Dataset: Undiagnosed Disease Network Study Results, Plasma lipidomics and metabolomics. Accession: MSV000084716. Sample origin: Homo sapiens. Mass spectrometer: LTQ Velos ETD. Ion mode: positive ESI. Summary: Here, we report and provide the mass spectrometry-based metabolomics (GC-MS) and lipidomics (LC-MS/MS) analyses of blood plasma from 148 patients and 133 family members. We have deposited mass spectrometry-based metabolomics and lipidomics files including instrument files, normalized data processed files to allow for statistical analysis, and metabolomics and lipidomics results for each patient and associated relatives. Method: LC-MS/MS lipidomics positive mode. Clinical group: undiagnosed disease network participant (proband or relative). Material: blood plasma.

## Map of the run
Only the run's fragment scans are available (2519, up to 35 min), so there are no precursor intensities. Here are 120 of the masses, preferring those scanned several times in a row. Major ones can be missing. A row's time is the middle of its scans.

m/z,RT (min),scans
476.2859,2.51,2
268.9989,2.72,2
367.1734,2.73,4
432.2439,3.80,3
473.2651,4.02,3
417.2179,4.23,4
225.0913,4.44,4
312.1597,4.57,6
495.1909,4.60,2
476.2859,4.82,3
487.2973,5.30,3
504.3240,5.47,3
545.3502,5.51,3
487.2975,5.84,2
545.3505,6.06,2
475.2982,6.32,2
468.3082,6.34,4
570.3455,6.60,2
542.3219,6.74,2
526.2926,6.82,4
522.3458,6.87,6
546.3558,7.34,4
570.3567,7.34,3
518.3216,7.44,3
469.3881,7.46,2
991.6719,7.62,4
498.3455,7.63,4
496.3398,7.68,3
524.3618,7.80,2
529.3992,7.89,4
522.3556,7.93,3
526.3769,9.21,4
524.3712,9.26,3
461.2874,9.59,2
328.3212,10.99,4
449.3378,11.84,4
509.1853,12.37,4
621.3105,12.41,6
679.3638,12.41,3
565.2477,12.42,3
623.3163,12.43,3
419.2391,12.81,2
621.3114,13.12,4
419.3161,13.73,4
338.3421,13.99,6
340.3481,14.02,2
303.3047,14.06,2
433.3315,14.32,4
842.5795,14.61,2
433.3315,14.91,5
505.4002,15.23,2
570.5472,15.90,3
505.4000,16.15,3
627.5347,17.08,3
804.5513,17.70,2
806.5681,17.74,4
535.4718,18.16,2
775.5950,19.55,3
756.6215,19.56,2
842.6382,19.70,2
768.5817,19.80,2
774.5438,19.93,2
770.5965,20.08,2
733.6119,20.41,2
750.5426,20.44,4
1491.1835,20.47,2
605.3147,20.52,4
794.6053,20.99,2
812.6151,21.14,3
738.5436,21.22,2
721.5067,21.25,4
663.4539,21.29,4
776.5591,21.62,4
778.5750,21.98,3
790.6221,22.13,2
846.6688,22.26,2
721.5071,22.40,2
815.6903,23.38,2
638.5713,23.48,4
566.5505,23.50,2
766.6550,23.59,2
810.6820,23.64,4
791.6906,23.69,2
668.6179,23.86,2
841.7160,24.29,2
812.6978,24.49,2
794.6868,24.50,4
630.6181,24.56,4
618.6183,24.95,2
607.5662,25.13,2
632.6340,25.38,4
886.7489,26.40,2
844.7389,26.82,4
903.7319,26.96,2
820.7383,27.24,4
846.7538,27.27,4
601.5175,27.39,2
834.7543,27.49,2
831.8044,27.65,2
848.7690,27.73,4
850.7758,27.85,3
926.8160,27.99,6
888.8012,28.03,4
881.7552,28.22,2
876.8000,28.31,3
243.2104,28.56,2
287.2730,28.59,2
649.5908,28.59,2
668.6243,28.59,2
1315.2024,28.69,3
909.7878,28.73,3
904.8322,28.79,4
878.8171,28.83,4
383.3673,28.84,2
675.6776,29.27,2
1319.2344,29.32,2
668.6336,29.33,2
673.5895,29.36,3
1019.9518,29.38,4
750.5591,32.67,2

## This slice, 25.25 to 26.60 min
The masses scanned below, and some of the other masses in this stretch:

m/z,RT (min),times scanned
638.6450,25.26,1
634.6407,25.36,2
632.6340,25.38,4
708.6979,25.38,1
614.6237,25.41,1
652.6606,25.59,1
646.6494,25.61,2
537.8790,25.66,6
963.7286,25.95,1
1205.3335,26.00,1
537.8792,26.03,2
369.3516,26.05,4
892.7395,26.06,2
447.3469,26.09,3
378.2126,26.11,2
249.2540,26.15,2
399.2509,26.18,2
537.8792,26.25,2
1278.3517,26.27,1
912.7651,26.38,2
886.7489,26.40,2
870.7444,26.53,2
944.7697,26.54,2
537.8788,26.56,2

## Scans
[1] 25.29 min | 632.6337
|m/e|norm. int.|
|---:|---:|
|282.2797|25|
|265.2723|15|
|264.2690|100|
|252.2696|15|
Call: The fragments point to ceramide: Cer 18:1;O2/24:0, C42H83NO3, [M+H-H2O]+.
Peak formulas, by exact mass: 252.2696 = C17H34N+; 264.2690 = C18H34N+; 282.2797 = C18H36NO+

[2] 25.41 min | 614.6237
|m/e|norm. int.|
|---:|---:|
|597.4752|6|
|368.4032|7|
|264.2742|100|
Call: Best ion formula, uncertain: C42H80NO+. This scan alone may not settle the call. Some main peaks are unassigned, so the spectrum may be mixed.

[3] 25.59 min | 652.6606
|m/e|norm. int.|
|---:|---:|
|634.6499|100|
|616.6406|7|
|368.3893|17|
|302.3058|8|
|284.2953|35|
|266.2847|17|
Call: C42H85NO3, seen as [M+H]+: Cer 42:0;O2. (ceramide).
Peak formulas, by exact mass: 266.2847 = C18H36N+; 284.2953 = C18H38NO+; 302.3058 = C18H40NO2+; 368.3893 = C24H50NO+; 616.6406 = C42H82NO+ loss of 2 H2O; 634.6499 = C42H84NO2+ loss of H2O

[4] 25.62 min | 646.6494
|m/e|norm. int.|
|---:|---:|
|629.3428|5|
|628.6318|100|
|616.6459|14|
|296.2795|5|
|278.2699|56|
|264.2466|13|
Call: The ion is C43H84NO2+. This scan alone may not settle the call.

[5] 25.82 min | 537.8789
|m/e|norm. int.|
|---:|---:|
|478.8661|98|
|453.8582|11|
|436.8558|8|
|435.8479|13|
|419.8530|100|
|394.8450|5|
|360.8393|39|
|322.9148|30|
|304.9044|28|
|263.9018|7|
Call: Likely inorganic or metal-containing ion. Estimated probability 0.80.

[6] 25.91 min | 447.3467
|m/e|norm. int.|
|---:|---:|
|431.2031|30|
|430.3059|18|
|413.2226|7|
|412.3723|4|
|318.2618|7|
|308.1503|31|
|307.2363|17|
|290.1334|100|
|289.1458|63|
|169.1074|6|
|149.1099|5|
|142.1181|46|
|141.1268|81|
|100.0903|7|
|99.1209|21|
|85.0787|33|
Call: Best ion formula, uncertain: C28H47O4+. Some main peaks are unassigned, so the spectrum may be mixed.

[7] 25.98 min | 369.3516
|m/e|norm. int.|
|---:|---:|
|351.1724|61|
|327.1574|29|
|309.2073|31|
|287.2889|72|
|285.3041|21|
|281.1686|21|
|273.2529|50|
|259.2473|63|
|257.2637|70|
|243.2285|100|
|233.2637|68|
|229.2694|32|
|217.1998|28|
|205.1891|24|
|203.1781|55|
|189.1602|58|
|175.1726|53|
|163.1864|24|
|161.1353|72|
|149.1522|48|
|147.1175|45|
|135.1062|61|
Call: The ion is C27H45+. This scan alone may not settle the call.

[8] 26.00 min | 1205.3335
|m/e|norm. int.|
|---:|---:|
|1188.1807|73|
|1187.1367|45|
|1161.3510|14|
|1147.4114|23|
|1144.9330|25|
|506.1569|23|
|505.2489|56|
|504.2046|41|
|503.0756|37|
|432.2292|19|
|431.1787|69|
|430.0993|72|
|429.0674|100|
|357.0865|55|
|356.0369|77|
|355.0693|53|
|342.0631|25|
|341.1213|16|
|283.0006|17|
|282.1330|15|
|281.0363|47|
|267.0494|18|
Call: Likely siloxane background ion. This scan alone may not settle the call. Estimated probability 0.93.

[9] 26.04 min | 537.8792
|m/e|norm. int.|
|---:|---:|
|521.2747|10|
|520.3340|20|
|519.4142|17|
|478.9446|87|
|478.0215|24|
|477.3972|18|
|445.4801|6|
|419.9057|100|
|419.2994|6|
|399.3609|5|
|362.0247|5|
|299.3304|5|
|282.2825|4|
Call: Likely inorganic or metal-containing ion. This scan alone may not settle the call. Estimated probability 0.76.

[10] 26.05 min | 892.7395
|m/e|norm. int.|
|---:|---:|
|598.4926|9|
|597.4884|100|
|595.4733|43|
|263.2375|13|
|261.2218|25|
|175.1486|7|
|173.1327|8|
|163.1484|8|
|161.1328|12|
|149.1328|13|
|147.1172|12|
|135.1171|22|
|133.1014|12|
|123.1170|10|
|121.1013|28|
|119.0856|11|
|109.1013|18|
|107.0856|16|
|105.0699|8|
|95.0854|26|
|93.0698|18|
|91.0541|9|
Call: Level 3: TG 54:8 | C57H94O6 | [M+NH4]+.
Peak formulas, by exact mass: 91.0541 = C7H7+; 93.0698 = C7H9+; 95.0854 = C7H11+; 105.0699 = C8H9+; 107.0856 = C8H11+; 109.1013 = C8H13+; 119.0856 = C9H11+; 121.1013 = C9H13+; 123.1170 = C9H15+; 133.1014 = C10H13+; 135.1171 = C10H15+; 147.1172 = C11H15+; 149.1328 = C11H17+; 161.1328 = C12H17+; 163.1484 = C12H19+; 173.1327 = C13H17+; 175.1486 = C13H19+; 261.2218 = C18H29O+; 263.2375 = C18H31O+; 595.4733 = C39H63O4+; 597.4884 = C39H65O4+

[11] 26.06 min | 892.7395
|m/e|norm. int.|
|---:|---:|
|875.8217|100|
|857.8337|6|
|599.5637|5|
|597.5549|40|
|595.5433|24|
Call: Best ion formula, uncertain: C57H98NO6+. Some main peaks are unassigned, so the spectrum may be mixed.

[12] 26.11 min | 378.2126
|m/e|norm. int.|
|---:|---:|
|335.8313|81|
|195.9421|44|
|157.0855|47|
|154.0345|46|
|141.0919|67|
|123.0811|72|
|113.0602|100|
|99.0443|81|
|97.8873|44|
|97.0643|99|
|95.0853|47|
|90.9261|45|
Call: Best ion formula, uncertain: C17H32NO8+. This spectrum alone may not be enough to confirm it. Estimated probability 0.70.
Peak formulas, by exact mass: 95.0853 = C7H11+; 97.0643 = C6H9O+; 99.0443 = C5H7O2+; 113.0602 = C6H9O2+; 123.0811 = C8H11O+; 141.0919 = C8H13O2+; 154.0345 = C3H8NO6+; 157.0855 = C8H13O3+

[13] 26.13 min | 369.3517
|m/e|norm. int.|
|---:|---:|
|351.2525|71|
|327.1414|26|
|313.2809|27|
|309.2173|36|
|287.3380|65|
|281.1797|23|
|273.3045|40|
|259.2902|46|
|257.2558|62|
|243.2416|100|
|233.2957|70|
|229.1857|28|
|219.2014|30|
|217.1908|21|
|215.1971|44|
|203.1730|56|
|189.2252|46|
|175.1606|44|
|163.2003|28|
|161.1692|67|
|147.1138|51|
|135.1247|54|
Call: The ion is C27H45+. This scan alone may not settle the call.

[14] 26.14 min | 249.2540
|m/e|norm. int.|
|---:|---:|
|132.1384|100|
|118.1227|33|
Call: Low-mass fragments fit 132.1384 C7H18NO+, 118.1227 C6H16NO+. No confident formula. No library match.

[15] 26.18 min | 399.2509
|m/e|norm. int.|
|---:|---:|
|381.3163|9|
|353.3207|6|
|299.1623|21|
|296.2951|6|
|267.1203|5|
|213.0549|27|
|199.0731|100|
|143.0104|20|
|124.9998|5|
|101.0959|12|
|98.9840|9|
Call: [M+H]+ of C18H39O7P, probably Tri(butoxyethyl)phosphate, CCCCOCCOP(=O)(OCCOCCCC)OCCOCCCC. Estimated probability 0.89. Class: Organic phosphoric acids and derivatives.
Peak formulas, by exact mass: 98.9840 = H4O4P+; 101.0959 = C6H13O+ (piece *CCOCCCC); 124.9998 = C2H6O4P+; 143.0104 = C2H8O5P+; 199.0731 = C6H16O5P+; 299.1623 = C12H28O6P+ (piece *OP(=O)(OCCOCCCC)OCCOCCCC)
Possible structures for C18H39O7P [M+H]+ (probability): 0.89 Tri(butoxyethyl)phosphate, CCCCOCCOP(=O)(OCCOCCCC)OCCOCCCC; 0.11 something else

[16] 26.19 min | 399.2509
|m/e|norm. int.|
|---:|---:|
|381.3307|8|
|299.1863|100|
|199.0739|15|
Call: The ion is C18H40O7P+. This scan alone may not settle the call.

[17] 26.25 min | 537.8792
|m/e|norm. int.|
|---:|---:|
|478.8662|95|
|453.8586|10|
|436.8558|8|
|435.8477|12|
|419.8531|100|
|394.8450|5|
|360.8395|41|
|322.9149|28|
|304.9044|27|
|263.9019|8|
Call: Likely inorganic or metal-containing ion. Estimated probability 0.80.

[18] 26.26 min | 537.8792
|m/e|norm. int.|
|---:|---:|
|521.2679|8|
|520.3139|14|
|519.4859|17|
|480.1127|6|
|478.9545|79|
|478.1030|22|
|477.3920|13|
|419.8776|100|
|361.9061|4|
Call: Likely inorganic or metal-containing ion. Estimated probability 0.80.

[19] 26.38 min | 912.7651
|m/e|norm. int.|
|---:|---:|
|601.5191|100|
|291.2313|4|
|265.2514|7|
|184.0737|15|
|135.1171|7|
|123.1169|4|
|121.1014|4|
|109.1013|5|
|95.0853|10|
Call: Best ion formula, uncertain: C57H102NO7+.
Peak formulas, by exact mass: 95.0853 = C7H11+; 109.1013 = C8H13+; 121.1014 = C9H13+; 123.1169 = C9H15+; 135.1171 = C10H15+; 291.2313 = C19H31O2+; 601.5191 = C39H69O4+

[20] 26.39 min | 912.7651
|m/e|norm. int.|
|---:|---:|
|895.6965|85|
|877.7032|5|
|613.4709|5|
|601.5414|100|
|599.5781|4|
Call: Best ion formula, uncertain: C57H102NO7+.
Peak formulas, by exact mass: 599.5781 = C41H75O2+; 601.5414 = C36H73O6+

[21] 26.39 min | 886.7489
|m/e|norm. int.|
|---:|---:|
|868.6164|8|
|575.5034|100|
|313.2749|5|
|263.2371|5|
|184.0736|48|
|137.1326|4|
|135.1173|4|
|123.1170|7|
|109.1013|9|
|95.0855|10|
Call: Low-mass fragments fit 123.1170 C9H15+, 109.1013 C8H13+, 95.0855 C7H11+. No confident formula. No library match.

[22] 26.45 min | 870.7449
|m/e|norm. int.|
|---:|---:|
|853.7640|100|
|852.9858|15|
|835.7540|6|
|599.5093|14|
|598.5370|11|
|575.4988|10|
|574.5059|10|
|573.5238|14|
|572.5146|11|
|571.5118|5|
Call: The ion is C55H98NO6+. What was isolated is the M+2 isotope of that ion.

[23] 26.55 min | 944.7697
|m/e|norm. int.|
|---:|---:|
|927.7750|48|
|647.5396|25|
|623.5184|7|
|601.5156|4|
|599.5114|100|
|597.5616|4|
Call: Best ion formula, uncertain: C61H102NO6+. Estimated probability 0.80.
Peak formulas, by exact mass: 597.5616 = C41H73O2+; 623.5184 = C45H67O+; 647.5396 = C44H71O3+

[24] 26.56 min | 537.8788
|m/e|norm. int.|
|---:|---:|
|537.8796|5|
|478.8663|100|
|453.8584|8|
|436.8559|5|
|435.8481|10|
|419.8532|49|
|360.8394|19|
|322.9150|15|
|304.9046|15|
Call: Likely inorganic or metal-containing ion. Estimated probability 0.80.

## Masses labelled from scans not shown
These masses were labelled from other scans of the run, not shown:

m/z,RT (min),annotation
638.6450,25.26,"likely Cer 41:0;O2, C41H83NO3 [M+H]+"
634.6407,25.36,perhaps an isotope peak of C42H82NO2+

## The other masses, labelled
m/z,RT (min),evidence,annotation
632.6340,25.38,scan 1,"Cer 18:1;O2/24:0, C42H83NO3 [M+H-H2O]+"
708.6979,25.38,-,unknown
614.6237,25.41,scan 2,tentatively C42H80NO+ (the spectrum may be mixed)
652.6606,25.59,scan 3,"putatively Cer 42:0;O2, C42H85NO3 [M+H]+"
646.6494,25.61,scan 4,probably C43H84NO2+
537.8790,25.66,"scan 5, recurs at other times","probably an inorganic or metal-containing ion (perhaps background, or a peak's tail)"
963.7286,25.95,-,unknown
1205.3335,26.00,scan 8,probably a siloxane background ion
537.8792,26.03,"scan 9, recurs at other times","probably an inorganic or metal-containing ion (perhaps background, or a peak's tail)"
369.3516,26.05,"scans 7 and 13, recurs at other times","probably C27H45+ (perhaps background, or a peak's tail)"
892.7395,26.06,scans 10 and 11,"TG 54:8, C57H94O6 [M+NH4]+"
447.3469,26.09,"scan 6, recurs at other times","tentatively C28H47O4+ (the spectrum may be mixed) (perhaps background, or a peak's tail)"
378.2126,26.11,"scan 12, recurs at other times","tentatively C17H32NO8+ (perhaps background, or a peak's tail)"
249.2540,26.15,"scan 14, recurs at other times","unknown (perhaps background, or a peak's tail)"
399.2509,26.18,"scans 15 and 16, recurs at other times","likely Tri(butoxyethyl)phosphate, C18H39O7P [M+H]+, usually a lab contaminant (perhaps background, or a peak's tail)"
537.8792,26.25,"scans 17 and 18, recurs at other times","probably an inorganic or metal-containing ion (perhaps background, or a peak's tail)"
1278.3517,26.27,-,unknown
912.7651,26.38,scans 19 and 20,tentatively C57H102NO7+
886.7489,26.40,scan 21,unknown
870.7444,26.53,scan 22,perhaps an isotope peak of C55H98NO6+
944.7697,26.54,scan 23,tentatively C61H102NO6+
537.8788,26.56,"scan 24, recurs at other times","probably an inorganic or metal-containing ion (perhaps background, or a peak's tail)"